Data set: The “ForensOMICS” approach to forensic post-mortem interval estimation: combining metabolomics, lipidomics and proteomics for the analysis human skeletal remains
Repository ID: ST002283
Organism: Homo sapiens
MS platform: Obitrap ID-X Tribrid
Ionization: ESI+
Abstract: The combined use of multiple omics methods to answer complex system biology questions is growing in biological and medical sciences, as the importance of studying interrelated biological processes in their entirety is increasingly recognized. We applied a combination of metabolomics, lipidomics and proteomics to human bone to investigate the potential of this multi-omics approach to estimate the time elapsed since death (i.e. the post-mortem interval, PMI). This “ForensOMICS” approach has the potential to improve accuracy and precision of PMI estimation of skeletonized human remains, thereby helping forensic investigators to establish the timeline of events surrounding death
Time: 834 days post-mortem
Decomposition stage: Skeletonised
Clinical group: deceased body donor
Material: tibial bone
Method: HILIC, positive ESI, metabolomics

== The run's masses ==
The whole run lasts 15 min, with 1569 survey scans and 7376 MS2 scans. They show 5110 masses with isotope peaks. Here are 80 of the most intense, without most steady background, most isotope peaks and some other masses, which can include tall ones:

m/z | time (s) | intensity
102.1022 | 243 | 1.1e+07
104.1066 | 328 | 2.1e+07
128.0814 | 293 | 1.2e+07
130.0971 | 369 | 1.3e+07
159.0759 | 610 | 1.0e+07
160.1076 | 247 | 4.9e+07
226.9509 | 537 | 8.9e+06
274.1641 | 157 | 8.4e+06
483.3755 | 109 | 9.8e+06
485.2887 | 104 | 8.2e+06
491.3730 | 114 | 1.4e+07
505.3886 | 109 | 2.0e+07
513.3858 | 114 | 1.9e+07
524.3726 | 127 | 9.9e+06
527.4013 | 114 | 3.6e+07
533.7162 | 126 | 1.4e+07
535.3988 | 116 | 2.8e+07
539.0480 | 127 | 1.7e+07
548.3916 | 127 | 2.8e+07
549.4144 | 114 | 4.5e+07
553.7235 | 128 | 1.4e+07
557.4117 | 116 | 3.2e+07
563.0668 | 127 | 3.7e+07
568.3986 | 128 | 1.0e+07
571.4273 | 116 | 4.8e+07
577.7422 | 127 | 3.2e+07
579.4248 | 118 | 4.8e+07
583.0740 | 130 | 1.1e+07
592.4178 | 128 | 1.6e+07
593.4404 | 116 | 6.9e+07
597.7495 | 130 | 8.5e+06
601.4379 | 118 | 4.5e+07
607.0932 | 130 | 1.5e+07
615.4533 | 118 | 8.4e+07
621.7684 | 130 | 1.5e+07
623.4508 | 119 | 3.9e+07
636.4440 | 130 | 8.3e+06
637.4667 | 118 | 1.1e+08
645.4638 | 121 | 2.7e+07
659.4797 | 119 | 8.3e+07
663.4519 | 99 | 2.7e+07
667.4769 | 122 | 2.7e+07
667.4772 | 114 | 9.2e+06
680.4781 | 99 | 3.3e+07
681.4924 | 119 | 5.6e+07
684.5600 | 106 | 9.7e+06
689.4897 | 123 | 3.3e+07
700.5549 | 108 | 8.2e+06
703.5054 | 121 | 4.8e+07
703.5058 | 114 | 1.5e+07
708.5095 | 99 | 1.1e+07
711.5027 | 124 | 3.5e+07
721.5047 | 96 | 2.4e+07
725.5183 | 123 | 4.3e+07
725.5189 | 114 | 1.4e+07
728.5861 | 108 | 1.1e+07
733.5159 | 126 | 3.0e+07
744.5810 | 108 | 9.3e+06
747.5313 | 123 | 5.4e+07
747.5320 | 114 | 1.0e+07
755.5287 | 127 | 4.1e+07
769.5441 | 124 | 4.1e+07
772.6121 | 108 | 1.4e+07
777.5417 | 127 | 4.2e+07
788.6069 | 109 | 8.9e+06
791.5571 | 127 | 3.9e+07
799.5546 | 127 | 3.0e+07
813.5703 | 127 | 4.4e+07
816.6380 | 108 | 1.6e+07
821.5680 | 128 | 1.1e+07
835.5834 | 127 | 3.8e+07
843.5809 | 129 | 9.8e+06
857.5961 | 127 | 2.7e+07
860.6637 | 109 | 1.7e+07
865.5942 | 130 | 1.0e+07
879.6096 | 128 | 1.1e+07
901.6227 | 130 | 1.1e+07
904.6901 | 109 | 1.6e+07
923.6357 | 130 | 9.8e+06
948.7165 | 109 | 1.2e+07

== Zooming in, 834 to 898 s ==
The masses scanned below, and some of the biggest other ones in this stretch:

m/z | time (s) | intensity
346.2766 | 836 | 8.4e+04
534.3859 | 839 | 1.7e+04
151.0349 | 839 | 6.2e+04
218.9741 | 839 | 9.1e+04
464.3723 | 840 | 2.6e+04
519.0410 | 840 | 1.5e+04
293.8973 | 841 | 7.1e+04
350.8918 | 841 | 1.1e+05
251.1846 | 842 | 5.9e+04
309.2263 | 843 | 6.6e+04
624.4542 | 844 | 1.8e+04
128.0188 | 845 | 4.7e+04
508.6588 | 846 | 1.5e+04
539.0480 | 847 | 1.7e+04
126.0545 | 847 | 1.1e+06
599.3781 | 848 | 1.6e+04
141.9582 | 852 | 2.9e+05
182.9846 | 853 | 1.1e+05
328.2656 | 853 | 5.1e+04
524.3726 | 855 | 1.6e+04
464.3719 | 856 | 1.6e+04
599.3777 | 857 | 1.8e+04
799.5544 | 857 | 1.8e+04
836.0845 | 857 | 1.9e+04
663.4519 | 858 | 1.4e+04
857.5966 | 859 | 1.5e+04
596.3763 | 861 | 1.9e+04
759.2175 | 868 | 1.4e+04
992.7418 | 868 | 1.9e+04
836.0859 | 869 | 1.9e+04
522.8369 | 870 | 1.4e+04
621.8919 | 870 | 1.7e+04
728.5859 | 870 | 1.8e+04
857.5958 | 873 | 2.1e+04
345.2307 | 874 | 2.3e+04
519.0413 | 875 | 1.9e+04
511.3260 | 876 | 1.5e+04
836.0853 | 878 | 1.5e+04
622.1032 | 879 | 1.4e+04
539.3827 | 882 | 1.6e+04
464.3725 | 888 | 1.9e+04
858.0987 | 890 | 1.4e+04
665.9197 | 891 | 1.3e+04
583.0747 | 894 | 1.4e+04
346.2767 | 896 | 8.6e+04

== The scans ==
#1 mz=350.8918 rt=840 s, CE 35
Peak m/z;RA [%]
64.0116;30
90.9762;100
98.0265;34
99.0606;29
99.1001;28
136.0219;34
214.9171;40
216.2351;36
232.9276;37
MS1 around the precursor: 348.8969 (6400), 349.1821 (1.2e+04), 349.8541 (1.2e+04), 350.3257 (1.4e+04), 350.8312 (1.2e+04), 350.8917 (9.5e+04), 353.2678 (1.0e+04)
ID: Likely inorganic or metal-containing ion. This scan alone may not settle the call. (p = 0.78)

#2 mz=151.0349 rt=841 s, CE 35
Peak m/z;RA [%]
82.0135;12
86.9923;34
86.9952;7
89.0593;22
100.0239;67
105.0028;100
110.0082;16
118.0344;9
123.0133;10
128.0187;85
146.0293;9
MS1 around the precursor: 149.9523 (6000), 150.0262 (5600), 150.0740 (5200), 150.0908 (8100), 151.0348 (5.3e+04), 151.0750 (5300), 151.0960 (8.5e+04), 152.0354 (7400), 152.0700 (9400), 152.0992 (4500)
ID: Reads as magnesium adduct ion (MgC5H7N2O2+). (p = 0.79) The spectrum may be mixed.

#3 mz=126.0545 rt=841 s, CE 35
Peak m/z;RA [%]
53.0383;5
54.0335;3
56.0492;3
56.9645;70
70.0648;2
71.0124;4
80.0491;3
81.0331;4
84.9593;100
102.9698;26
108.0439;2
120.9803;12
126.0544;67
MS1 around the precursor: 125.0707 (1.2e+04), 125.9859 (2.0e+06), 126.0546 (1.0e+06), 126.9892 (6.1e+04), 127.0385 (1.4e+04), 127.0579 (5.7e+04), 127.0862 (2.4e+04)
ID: Composition C6H8NO2+; not identified further. Some main peaks are unassigned, so the spectrum may be mixed. The spectrum may be mixed.

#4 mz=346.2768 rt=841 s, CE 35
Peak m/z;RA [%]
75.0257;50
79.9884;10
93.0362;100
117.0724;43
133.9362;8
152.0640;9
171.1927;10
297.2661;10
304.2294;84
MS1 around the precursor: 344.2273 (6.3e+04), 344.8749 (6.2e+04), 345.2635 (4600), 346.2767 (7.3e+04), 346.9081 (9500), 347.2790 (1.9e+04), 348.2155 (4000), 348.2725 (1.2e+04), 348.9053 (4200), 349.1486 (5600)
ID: Precursor loses C3H6 to 304.2294. Tentative formulas, best first: C19H40NO2S+ 0.27.

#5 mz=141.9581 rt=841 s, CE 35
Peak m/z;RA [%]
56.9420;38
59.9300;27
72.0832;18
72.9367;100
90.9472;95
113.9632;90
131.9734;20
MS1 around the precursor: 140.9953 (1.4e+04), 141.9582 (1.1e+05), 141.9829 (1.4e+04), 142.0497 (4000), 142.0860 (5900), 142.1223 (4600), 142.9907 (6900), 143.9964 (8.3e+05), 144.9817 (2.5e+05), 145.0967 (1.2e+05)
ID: Likely inorganic or metal-containing ion. (p = 0.80)

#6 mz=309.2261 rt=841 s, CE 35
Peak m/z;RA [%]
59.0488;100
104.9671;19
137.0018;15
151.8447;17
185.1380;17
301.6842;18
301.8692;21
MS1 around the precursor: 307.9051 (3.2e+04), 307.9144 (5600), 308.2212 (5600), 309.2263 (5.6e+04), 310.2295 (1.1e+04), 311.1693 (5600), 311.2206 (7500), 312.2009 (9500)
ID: Composition C15H33O6+; not identified further. This scan alone may not settle the call.

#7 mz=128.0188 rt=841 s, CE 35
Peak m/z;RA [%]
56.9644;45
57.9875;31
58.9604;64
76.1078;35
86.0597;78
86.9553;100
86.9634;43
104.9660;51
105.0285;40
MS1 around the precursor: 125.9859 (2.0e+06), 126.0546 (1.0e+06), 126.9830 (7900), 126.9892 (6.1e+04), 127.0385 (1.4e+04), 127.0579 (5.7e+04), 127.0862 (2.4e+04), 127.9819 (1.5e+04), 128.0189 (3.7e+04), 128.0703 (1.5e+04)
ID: Likely inorganic or metal-containing ion. (p = 0.80) The spectrum may be mixed.

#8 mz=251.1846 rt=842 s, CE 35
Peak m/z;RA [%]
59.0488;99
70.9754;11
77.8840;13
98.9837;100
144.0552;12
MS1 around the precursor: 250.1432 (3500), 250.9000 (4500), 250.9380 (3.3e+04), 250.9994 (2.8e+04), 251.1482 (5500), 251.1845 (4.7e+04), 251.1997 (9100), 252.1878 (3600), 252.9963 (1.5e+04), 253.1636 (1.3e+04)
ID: Ion formula probably C12H27O5+. This scan alone may not settle the call. Some main peaks are unassigned, so the spectrum may be mixed. The spectrum may be mixed.

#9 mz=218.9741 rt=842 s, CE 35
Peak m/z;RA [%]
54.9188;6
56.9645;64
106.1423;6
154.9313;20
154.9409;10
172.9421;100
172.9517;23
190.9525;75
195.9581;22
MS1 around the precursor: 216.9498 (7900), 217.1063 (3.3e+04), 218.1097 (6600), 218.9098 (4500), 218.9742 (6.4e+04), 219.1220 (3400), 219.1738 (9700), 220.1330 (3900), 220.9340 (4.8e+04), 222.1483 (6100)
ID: Likely inorganic or metal-containing ion. (p = 0.80)

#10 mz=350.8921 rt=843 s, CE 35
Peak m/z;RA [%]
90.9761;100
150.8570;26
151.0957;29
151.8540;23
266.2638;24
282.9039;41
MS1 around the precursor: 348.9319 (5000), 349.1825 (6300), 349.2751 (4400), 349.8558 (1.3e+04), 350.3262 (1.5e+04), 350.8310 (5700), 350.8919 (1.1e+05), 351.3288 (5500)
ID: Likely inorganic or metal-containing ion. This scan alone may not settle the call. (p = 0.78)

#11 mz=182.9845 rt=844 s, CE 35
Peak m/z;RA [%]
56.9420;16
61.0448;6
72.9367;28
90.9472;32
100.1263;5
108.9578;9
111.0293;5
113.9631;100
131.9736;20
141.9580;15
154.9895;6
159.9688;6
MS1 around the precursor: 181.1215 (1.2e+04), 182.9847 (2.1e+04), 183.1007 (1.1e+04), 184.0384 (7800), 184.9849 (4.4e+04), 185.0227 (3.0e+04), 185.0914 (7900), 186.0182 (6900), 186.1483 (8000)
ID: Likely inorganic or metal-containing ion. (p = 0.80)

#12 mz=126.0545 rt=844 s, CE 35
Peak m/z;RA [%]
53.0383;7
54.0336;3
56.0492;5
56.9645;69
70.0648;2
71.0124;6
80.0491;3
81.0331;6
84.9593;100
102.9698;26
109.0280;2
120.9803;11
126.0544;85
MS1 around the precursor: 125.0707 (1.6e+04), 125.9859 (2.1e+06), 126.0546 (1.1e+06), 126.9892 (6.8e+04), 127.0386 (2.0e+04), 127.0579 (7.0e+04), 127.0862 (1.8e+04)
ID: Composition C6H8NO2+; not identified further. Some main peaks are unassigned, so the spectrum may be mixed. The spectrum may be mixed.

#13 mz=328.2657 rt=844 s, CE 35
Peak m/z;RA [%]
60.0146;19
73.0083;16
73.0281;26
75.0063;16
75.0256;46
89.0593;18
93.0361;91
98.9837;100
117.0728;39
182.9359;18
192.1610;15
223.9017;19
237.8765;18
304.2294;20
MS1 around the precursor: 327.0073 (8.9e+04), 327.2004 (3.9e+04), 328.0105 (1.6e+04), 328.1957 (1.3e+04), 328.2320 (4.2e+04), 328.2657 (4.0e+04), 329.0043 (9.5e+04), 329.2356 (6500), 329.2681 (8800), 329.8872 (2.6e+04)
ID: Not annotated. The spectrum may be mixed.

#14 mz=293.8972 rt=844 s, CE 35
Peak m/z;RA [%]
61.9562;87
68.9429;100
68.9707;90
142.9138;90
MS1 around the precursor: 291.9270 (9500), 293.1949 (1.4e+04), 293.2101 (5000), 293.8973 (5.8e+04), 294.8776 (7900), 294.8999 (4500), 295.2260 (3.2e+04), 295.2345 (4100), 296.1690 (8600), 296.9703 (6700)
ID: Likely inorganic or metal-containing ion. (p = 0.65)

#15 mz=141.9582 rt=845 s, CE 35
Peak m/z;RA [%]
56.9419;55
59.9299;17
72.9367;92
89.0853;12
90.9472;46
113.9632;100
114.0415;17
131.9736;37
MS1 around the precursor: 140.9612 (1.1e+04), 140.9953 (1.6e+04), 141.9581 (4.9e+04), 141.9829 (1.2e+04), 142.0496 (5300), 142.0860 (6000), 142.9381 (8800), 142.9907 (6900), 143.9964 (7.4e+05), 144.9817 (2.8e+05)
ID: Likely inorganic or metal-containing ion. (p = 0.80)

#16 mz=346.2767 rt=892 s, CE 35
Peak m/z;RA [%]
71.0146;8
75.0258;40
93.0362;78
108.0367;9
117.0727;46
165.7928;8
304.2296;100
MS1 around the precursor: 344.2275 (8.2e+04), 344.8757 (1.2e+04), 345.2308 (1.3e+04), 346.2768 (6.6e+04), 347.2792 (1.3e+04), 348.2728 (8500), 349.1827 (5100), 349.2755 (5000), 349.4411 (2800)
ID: Formula C19H39NO2S ([M+H]+), rings plus double bonds: 1. No structure assigned.
Peak assignments:
75.0258 = C3H7S+
93.0362 = C3H9OS+
117.0727 = C6H13S+
304.2296 = C16H34NO2S+ (loss of C3H6)

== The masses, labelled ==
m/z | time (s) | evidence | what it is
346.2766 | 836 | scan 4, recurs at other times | unlabelled (perhaps background, or a peak's tail)
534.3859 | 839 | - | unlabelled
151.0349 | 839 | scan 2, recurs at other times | probably a magnesium adduct ion (perhaps background, or a peak's tail)
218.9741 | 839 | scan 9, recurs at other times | probably an inorganic or metal-containing ion (perhaps background, or a peak's tail)
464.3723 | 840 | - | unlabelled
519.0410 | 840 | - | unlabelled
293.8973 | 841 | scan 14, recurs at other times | probably an inorganic or metal-containing ion (perhaps background, or a peak's tail)
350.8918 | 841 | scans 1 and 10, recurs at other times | probably an inorganic or metal-containing ion (perhaps background, or a peak's tail)
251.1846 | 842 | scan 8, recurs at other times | tentatively C12H27O5+ (the spectrum may be mixed) (perhaps background, or a peak's tail)
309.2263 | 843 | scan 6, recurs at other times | probably C15H33O6+ (perhaps background, or a peak's tail)
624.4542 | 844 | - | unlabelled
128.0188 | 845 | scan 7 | probably an inorganic or metal-containing ion
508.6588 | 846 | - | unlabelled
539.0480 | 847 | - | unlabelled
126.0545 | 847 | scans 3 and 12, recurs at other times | probably C6H8NO2+ (the spectrum may be mixed) (perhaps background, or a peak's tail)
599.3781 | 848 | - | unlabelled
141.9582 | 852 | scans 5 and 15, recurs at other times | probably an inorganic or metal-containing ion (perhaps background, or a peak's tail)
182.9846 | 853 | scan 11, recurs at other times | probably an inorganic or metal-containing ion (perhaps background, or a peak's tail)
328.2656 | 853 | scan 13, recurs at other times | unlabelled (perhaps background, or a peak's tail)
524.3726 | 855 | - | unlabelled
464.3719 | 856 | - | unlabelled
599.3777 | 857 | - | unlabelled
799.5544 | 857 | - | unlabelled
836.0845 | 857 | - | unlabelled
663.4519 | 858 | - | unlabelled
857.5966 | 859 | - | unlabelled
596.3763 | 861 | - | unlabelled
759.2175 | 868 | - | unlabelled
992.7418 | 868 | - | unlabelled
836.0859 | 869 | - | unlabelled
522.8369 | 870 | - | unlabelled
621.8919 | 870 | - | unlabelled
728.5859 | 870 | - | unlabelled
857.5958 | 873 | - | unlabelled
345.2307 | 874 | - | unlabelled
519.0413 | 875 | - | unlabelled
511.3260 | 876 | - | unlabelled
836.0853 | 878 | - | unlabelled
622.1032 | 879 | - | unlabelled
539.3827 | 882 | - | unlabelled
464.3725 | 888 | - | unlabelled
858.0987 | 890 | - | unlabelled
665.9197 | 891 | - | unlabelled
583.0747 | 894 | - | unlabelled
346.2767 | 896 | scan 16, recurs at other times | probably C19H39NO2S [M+H]+ (perhaps background, or a peak's tail)